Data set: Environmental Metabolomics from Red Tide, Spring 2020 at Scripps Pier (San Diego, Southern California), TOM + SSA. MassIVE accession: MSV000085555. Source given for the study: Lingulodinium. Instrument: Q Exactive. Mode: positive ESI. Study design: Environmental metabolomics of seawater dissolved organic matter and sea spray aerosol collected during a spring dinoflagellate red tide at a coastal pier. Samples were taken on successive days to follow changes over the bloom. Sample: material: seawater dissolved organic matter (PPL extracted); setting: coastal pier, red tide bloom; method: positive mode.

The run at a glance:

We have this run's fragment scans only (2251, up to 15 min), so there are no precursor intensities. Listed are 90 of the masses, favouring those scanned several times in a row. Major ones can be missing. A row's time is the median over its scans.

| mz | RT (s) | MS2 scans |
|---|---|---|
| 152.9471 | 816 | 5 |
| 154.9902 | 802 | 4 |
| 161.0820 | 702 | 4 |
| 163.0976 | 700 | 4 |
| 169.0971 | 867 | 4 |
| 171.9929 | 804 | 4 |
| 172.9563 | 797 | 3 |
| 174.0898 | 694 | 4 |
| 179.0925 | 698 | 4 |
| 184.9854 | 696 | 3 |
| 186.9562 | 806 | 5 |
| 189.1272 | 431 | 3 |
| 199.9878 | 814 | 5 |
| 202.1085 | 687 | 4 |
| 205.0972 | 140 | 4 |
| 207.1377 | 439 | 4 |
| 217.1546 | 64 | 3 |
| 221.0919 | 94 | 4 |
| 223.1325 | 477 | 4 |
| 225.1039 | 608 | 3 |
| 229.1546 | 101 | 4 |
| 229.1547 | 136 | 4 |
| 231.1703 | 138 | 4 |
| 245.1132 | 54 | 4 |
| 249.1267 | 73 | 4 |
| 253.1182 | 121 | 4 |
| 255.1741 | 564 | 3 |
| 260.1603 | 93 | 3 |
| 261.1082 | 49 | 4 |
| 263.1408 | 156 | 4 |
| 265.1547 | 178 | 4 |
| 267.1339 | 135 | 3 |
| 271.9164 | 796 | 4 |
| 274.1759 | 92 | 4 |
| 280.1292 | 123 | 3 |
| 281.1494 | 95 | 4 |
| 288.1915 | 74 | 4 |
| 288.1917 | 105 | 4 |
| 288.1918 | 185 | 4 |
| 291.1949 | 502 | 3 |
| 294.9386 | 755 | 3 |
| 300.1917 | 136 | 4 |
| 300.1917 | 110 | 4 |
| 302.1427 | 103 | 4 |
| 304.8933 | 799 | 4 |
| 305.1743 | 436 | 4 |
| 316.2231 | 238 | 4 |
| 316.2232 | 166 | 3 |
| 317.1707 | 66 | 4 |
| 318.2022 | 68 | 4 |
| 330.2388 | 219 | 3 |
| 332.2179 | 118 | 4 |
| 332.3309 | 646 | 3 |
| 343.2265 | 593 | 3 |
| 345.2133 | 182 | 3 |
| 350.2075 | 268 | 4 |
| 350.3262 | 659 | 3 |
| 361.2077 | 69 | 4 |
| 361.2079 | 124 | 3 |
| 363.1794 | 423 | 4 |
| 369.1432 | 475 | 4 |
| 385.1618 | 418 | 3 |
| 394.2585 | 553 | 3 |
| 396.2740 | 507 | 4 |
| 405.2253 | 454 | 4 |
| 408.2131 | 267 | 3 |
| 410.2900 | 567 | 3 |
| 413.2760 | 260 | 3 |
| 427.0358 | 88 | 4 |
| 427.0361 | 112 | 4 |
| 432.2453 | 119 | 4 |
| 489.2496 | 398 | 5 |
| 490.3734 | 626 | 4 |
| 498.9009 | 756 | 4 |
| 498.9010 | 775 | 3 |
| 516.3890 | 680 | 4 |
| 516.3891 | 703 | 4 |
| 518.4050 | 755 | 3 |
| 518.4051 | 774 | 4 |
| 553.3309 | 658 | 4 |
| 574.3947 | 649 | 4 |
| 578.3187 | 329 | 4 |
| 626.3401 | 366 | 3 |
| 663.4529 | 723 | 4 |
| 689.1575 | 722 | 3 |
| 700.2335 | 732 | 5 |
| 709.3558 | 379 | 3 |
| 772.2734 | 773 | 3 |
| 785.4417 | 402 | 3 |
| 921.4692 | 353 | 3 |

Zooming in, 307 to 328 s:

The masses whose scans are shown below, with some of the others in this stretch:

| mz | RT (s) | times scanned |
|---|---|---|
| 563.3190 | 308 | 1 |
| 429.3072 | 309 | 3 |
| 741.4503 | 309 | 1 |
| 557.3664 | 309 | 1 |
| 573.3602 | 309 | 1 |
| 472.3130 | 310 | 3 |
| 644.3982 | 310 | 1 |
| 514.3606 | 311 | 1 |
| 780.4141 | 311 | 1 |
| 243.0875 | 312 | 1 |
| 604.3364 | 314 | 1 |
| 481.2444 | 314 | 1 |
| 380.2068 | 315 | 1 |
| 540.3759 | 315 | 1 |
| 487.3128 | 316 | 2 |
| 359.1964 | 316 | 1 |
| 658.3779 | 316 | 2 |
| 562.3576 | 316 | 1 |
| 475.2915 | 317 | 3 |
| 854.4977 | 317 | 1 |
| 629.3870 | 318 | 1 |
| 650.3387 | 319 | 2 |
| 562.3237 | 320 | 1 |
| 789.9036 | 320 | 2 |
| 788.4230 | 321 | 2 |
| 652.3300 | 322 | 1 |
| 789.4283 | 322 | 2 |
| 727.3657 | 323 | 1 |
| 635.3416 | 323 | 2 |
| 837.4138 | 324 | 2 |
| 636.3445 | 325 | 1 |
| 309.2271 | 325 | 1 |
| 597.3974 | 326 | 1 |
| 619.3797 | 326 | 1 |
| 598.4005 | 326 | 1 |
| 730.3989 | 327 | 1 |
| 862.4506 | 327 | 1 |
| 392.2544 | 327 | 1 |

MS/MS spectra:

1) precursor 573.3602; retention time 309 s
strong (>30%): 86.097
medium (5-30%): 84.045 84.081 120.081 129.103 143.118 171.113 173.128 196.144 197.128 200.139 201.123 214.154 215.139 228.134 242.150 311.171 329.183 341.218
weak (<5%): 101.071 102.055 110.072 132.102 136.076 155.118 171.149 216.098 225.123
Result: Ion C26H49N6O8+, likely [M+H]+ of C26H48N6O8; structure open. Estimated probability 0.94. Likely class: Carboxylic acids and derivatives.
Assigned peaks:
- m/z 329.183 C14H25N4O5+
- m/z 242.150 C11H20N3O3+
- m/z 228.134 C10H18N3O3+
- m/z 225.123 C11H17N2O3+
- m/z 216.098 C8H14N3O4+
- m/z 215.139 C10H19N2O3+
- m/z 214.154 C10H20N3O2+
- m/z 201.123 C9H17N2O3+
- m/z 200.139 C9H18N3O2+
- m/z 197.128 C10H17N2O2+
- m/z 196.144 C10H18N3O+
- m/z 173.128 C8H17N2O2+
- m/z 171.149 C9H19N2O+
- m/z 171.113 C8H15N2O2+
- m/z 155.118 C8H15N2O+
- m/z 143.118 C7H15N2O+
- m/z 136.076 C8H10NO+
- m/z 132.102 C6H14NO2+
- m/z 110.072 C5H8N3+
- m/z 102.055 C4H8NO2+
- m/z 101.071 C4H9N2O+
- m/z 86.097 C5H12N+
- m/z 84.081 C5H10N+
- m/z 84.045 C4H6NO+

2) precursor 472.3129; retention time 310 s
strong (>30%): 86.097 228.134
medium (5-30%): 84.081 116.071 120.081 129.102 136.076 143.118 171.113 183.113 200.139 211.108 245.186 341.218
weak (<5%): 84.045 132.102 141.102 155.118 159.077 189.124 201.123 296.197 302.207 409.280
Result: Ion C22H42N5O6+, likely [M+H]+ of C22H41N5O6; structure open. Estimated probability 0.96.
Assigned peaks:
- m/z 341.218 C16H29N4O4+
- m/z 296.197 C15H26N3O3+
- m/z 245.186 C12H25N2O3+
- m/z 228.134 C10H18N3O3+
- m/z 211.108 C10H15N2O3+
- m/z 200.139 C9H18N3O2+
- m/z 183.113 C9H15N2O2+
- m/z 171.113 C8H15N2O2+
- m/z 143.118 C7H15N2O+
- m/z 136.076 C8H10NO+
- m/z 116.071 C5H10NO2+
- m/z 86.097 C5H12N+
- m/z 84.081 C5H10N+

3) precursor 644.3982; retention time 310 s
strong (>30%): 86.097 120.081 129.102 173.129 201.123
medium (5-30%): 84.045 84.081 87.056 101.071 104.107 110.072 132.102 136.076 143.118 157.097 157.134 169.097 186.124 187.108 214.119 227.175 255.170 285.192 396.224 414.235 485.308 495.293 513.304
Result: Small ions: 173.129 C8H17N2O2+, 169.097 C8H13N2O2+, 157.134 C8H17N2O+, 157.097 C7H13N2O2+, 143.118 C7H15N2O+, 136.076 C8H10NO+, 132.102 C6H14NO2+, 110.072 C5H8N3+, 104.107 C5H14NO+, 101.071 C4H9N2O+, 87.056 C3H7N2O+, 86.097 C5H12N+, 84.081 C5H10N+, 84.045 C4H6NO+. Formula: undetermined. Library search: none.

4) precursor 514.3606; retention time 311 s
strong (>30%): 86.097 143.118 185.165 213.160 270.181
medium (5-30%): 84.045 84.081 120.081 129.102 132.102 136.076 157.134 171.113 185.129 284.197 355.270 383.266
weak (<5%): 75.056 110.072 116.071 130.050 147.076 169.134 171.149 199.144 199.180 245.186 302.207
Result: Ion C25H48N5O6+, likely [M+H]+ of C25H47N5O6; structure open. Estimated probability 0.93.
Assigned peaks:
- m/z 383.266 C19H35N4O4+
- m/z 355.270 C18H35N4O3+
- m/z 284.197 C14H26N3O3+
- m/z 270.181 C13H24N3O3+
- m/z 213.160 C11H21N2O2+
- m/z 185.165 C10H21N2O+
- m/z 185.129 C9H17N2O2+
- m/z 171.113 C8H15N2O2+
- m/z 157.134 C8H17N2O+
- m/z 143.118 C7H15N2O+
- m/z 136.076 C8H10NO+
- m/z 132.102 C6H14NO2+
- m/z 86.097 C5H12N+
- m/z 84.081 C5H10N+
- m/z 84.045 C4H6NO+

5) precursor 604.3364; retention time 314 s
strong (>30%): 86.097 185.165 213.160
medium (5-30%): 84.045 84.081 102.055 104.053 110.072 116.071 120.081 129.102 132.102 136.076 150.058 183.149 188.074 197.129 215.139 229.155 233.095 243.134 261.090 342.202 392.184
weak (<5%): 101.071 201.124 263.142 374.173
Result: Ion C27H50N5O8S+, likely [M+H]+ of C27H49N5O8S; structure open. Estimated probability 0.98. Likely class: Carboxylic acids and derivatives.
Assigned peaks:
- m/z 392.184 C16H30N3O6S+
- m/z 342.202 C16H28N3O5+
- m/z 243.134 C11H19N2O4+
- m/z 233.095 C9H17N2O3S+
- m/z 229.155 C11H21N2O3+
- m/z 215.139 C10H19N2O3+
- m/z 213.160 C11H21N2O2+
- m/z 201.124 C9H17N2O3+
- m/z 197.129 C10H17N2O2+
- m/z 188.074 C8H14NO2S+
- m/z 185.165 C10H21N2O+
- m/z 183.149 C10H19N2O+
- m/z 150.058 C5H12NO2S+
- m/z 136.076 C8H10NO+
- m/z 132.102 C6H14NO2+
- m/z 116.071 C5H10NO2+
- m/z 110.072 C5H8N3+
- m/z 104.053 C4H10NS+
- m/z 102.055 C4H8NO2+
- m/z 101.071 C4H9N2O+
- m/z 86.097 C5H12N+
- m/z 84.081 C5H10N+
- m/z 84.045 C4H6NO+

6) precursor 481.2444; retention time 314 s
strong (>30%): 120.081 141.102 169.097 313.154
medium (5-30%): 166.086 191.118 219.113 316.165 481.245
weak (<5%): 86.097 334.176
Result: Ion C26H33N4O5+, likely [M+H]+ of C26H32N4O5; structure open. Estimated probability 1.00. Likely class: Polypeptides.
Structure candidates for C26H32N4O5 [M+H]+, most likely first:
- CC(NC(=O)C1CCCN1)C(=O)NC(Cc1ccccc1)C(=O)NC(Cc1ccccc1)C(=O)O (in silico) 0.22
- something else 0.78
Assigned peaks:
- m/z 481.245 precursor
- m/z 316.165 C17H22N3O3+
- m/z 313.154 C18H21N2O3+
- m/z 219.113 C12H15N2O2+
- m/z 191.118 C11H15N2O+
- m/z 169.097 C8H13N2O2+
- m/z 166.086 C9H12NO2+
- m/z 141.102 C7H13N2O+

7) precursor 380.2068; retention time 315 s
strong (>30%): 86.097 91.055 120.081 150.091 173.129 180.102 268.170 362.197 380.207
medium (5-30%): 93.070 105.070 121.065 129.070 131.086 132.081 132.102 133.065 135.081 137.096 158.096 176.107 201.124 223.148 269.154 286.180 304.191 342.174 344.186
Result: Ion C20H30NO6+, likely [M+H]+ of C20H29NO6; structure open. Estimated probability 0.82.
Assigned peaks:
- m/z 380.207 precursor
- m/z 362.197 C20H28NO5+ (loss of H2O)
- m/z 344.186 C20H26NO4+ (loss of 2 H2O)
- m/z 304.191 C18H26NO3+ (loss of C2H4O3)
- m/z 286.180 C18H24NO2+ (loss of C2H6O4)
- m/z 269.154 C18H21O2+
- m/z 268.170 C18H22NO+
- m/z 223.148 C17H19+
- m/z 180.102 C10H14NO2+
- m/z 176.107 C11H14NO+
- m/z 158.096 C11H12N+
- m/z 150.091 C9H12NO+
- m/z 137.096 C9H13O+
- m/z 135.081 C9H11O+
- m/z 133.065 C9H9O+
- m/z 132.102 C6H14NO2+
- m/z 132.081 C9H10N+
- m/z 131.086 C10H11+
- m/z 129.070 C10H9+
- m/z 121.065 C8H9O+
- m/z 105.070 C8H9+
- m/z 93.070 C7H9+
- m/z 91.055 C7H7+
- m/z 86.097 C5H12N+

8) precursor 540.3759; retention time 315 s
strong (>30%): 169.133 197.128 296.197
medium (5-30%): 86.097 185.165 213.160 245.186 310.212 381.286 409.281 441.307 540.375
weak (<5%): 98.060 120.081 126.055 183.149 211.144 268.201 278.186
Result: Ion C27H50N5O6+, likely [M+H]+ of C27H49N5O6; structure open. Estimated probability 0.99. Likely class: Polypeptides.
Assigned peaks:
- m/z 540.375 precursor
- m/z 441.307 C22H41N4O5+ (loss of C5H9NO)
- m/z 409.281 C21H37N4O4+
- m/z 381.286 C20H37N4O3+
- m/z 310.212 C16H28N3O3+
- m/z 296.197 C15H26N3O3+
- m/z 245.186 C12H25N2O3+
- m/z 213.160 C11H21N2O2+
- m/z 211.144 C11H19N2O2+
- m/z 197.128 C10H17N2O2+
- m/z 185.165 C10H21N2O+
- m/z 169.133 C9H17N2O+
- m/z 98.060 C5H8NO+
- m/z 86.097 C5H12N+

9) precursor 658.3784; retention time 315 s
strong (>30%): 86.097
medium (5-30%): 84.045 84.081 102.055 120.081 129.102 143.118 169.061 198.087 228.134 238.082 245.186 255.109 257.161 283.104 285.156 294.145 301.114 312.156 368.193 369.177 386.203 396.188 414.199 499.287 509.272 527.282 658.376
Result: Small ions: 169.061 C7H9N2O3+, 143.118 C7H15N2O+, 102.055 C4H8NO2+, 86.097 C5H12N+, 84.081 C5H10N+, 84.045 C4H6NO+. Formula: undetermined. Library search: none.

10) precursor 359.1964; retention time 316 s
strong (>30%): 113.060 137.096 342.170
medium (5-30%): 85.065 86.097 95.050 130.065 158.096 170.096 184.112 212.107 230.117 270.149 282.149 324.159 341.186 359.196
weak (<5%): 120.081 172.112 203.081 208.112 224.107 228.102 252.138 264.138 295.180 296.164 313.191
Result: Ion formula C20H27N2O4+; adduct and structure open. Estimated probability 0.98.
Assigned peaks:
- m/z 359.196 precursor
- m/z 342.170 C20H24NO4+ (loss of NH3)
- m/z 341.186 C20H25N2O3+ (loss of H2O)
- m/z 324.159 C20H22NO3+ (loss of H2O + NH3)
- m/z 296.164 C19H22NO2+ (loss of CH5NO2)
- m/z 295.180 C19H23N2O+ (loss of CH2O2 + H2O)
- m/z 282.149 C18H20NO2+ (loss of C2H7NO2)
- m/z 270.149 C17H20NO2+ (loss of C3H7NO2)
- m/z 264.138 C18H18NO+
- m/z 230.117 C14H16NO2+
- m/z 212.107 C14H14NO+
- m/z 184.112 C13H14N+
- m/z 172.112 C12H14N+
- m/z 170.096 C12H12N+
- m/z 158.096 C11H12N+
- m/z 137.096 C9H13O+
- m/z 130.065 C9H8N+
- m/z 113.060 C6H9O2+
- m/z 95.050 C6H7O+
- m/z 86.097 C5H12N+
- m/z 85.065 C5H9O+

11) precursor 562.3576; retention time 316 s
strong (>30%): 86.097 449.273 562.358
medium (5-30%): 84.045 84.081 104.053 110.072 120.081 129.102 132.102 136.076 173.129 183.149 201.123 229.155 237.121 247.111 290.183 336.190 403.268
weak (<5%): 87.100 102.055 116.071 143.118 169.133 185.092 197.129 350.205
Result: Appears at about the same time as scan 8, and the two masses fit one molecule, C27H49N5O6, as [M+H]+ there and [M+Na]+ here. So this ion is probably C27H49N5NaO6+.
Assigned peaks:
- m/z 562.358 precursor
- m/z 449.273 C21H38N4NaO5+
- m/z 403.268 C20H36N4NaO3+
- m/z 350.205 C16H29N3NaO4+
- m/z 336.190 C15H27N3NaO4+
- m/z 237.121 C10H18N2NaO3+
- m/z 229.155 C11H21N2O3+
- m/z 201.123 C9H17N2O3+
- m/z 197.129 C10H17N2O2+
- m/z 185.092 C8H13N2O3+
- m/z 183.149 C10H19N2O+
- m/z 173.129 C8H17N2O2+
- m/z 169.133 C9H17N2O+
- m/z 143.118 C7H15N2O+
- m/z 136.076 C8H10NO+
- m/z 132.102 C6H14NO2+
- m/z 116.071 C5H10NO2+
- m/z 110.072 C5H8N3+
- m/z 102.055 C4H8NO2+
- m/z 86.097 C5H12N+
- m/z 84.081 C5H10N+
- m/z 84.045 C4H6NO+

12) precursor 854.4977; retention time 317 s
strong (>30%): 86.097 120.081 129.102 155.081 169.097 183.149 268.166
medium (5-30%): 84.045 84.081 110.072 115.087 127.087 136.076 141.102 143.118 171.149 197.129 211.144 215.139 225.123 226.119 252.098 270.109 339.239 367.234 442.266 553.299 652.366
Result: Small ions: 171.149 C9H19N2O+, 169.097 C8H13N2O2+, 155.081 C7H11N2O2+, 143.118 C7H15N2O+, 141.102 C7H13N2O+, 136.076 C8H10NO+, 127.087 C6H11N2O+, 115.087 C5H11N2O+, 110.072 C5H8N3+, 86.097 C5H12N+, 84.081 C5H10N+, 84.045 C4H6NO+. Formula: undetermined. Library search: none.

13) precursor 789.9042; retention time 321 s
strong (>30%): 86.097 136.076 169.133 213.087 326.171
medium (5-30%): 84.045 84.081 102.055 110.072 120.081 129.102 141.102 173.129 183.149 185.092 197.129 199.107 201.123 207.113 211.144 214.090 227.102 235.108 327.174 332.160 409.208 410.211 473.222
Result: Small ions: 173.129 C8H17N2O2+, 169.133 C9H17N2O+, 141.102 C7H13N2O+, 136.076 C8H10NO+, 110.072 C5H8N3+, 102.055 C4H8NO2+, 86.097 C5H12N+, 84.081 C5H10N+, 84.045 C4H6NO+. Formula: undetermined. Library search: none.

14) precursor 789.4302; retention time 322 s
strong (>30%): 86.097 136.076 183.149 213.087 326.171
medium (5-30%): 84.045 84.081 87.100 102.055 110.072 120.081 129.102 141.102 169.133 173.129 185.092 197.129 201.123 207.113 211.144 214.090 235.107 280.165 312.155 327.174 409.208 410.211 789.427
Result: Small ions: 173.129 C8H17N2O2+, 169.133 C9H17N2O+, 141.102 C7H13N2O+, 136.076 C8H10NO+, 110.072 C5H8N3+, 102.055 C4H8NO2+, 86.097 C5H12N+, 84.081 C5H10N+, 84.045 C4H6NO+. Formula: undetermined. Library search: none.

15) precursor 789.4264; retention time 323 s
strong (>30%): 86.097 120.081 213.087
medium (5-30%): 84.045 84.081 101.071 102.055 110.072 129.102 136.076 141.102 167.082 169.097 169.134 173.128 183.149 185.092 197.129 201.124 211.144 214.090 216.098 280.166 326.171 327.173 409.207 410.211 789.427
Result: Small ions: 173.128 C8H17N2O2+, 169.134 C9H17N2O+, 169.097 C8H13N2O2+, 167.082 C8H11N2O2+, 141.102 C7H13N2O+, 136.076 C8H10NO+, 110.072 C5H8N3+, 102.055 C4H8NO2+, 101.071 C4H9N2O+, 86.097 C5H12N+, 84.081 C5H10N+, 84.045 C4H6NO+. Formula: undetermined. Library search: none.

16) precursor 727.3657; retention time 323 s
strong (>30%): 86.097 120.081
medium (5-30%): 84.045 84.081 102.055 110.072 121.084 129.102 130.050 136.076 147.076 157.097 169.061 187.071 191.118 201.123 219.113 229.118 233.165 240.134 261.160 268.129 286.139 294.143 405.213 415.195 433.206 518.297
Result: Tentative composition C36H51N6O10+. Estimated probability 0.81.
Assigned peaks:
- m/z 415.195 C16H27N6O7+
- m/z 286.139 C12H20N3O5+
- m/z 268.129 C12H18N3O4+
- m/z 261.160 C15H21N2O2+
- m/z 240.134 C11H18N3O3+
- m/z 233.165 C14H21N2O+
- m/z 229.118 C10H17N2O4+
- m/z 219.113 C12H15N2O2+
- m/z 201.123 C9H17N2O3+
- m/z 191.118 C11H15N2O+
- m/z 187.071 C7H11N2O4+
- m/z 169.061 C7H9N2O3+
- m/z 157.097 C7H13N2O2+
- m/z 147.076 C5H11N2O3+
- m/z 136.076 C8H10NO+
- m/z 130.050 C5H8NO3+
- m/z 110.072 C5H8N3+
- m/z 102.055 C4H8NO2+
- m/z 86.097 C5H12N+
- m/z 84.081 C5H10N+
- m/z 84.045 C4H6NO+

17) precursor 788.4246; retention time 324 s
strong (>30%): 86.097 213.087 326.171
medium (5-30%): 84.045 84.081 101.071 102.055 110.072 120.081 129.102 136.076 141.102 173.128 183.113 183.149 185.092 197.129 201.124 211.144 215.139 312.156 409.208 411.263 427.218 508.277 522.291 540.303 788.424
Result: Small ions: 173.128 C8H17N2O2+, 141.102 C7H13N2O+, 136.076 C8H10NO+, 110.072 C5H8N3+, 102.055 C4H8NO2+, 101.071 C4H9N2O+, 86.097 C5H12N+, 84.081 C5H10N+, 84.045 C4H6NO+. Formula: undetermined. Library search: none.

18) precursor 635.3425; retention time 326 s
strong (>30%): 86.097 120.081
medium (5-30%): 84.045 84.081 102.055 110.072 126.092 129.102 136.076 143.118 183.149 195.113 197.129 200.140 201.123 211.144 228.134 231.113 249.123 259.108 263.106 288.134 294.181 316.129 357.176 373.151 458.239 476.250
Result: Ion C30H47N6O9+, likely [M+H]+ of C30H46N6O9; structure open. Estimated probability 0.76.
Assigned peaks:
- m/z 476.250 C23H34N5O6+
- m/z 357.176 C15H25N4O6+
- m/z 316.129 C16H18N3O4+
- m/z 294.181 C15H24N3O3+
- m/z 288.134 C15H18N3O3+
- m/z 259.108 C14H15N2O3+
- m/z 249.123 C13H17N2O3+
- m/z 231.113 C13H15N2O2+
- m/z 228.134 C10H18N3O3+
- m/z 211.144 C11H19N2O2+
- m/z 201.123 C9H17N2O3+
- m/z 200.140 C9H18N3O2+
- m/z 197.129 C10H17N2O2+
- m/z 195.113 C10H15N2O2+
- m/z 183.149 C10H19N2O+
- m/z 143.118 C7H15N2O+
- m/z 136.076 C8H10NO+
- m/z 126.092 C7H12NO+
- m/z 110.072 C5H8N3+
- m/z 102.055 C4H8NO2+
- m/z 86.097 C5H12N+
- m/z 84.081 C5H10N+
- m/z 84.045 C4H6NO+

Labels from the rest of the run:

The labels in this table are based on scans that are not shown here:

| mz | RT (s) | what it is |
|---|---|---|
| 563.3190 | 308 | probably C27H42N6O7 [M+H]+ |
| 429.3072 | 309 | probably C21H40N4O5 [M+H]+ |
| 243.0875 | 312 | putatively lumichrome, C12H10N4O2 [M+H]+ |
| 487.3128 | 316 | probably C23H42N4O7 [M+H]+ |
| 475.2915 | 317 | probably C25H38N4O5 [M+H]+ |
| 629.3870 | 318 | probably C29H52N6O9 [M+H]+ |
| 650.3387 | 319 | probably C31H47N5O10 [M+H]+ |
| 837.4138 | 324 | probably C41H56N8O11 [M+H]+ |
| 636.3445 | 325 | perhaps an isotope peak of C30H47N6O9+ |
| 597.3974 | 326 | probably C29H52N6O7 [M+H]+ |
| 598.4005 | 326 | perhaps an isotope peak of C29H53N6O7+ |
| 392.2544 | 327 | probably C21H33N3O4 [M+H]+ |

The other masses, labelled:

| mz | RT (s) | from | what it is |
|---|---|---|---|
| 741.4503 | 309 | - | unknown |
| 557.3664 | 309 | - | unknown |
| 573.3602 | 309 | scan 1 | probably C26H48N6O8 [M+H]+ |
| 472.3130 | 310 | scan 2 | probably C22H41N5O6 [M+H]+ |
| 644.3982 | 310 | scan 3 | unknown |
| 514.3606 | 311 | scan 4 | probably C25H47N5O6 [M+H]+ |
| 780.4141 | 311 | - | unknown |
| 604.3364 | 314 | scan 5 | probably C27H49N5O8S [M+H]+ |
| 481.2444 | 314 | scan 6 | probably C26H32N4O5 [M+H]+ |
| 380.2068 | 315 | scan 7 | probably C20H29NO6 [M+H]+ |
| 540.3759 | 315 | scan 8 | probably C27H49N5O6 [M+H]+ |
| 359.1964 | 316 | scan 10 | C20H27N2O4+ |
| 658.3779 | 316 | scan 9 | unknown |
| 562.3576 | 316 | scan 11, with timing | probably [M+Na]+ of the molecule that gives 540.3759 (C27H49N5O6) |
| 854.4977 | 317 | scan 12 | unknown |
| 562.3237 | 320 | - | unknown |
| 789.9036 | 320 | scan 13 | unknown |
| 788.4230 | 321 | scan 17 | unknown |
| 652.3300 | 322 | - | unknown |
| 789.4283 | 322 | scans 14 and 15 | unknown |
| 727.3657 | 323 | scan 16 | tentatively C36H51N6O10+ |
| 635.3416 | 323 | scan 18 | probably C30H46N6O9 [M+H]+ |
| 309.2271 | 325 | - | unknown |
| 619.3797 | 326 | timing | probably [M+Na]+ of the molecule that gives 597.3974 (C29H52N6O7) |
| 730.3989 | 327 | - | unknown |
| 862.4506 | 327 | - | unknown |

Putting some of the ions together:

- At 315 s, 2 masses probably come from one molecule, C27H49N5O6: 540.3759 [M+H]+ and 562.3576 [M+Na]+.
- At 326 s, 2 masses probably come from one molecule, C29H52N6O7: 597.3974 [M+H]+ and 619.3797 [M+Na]+.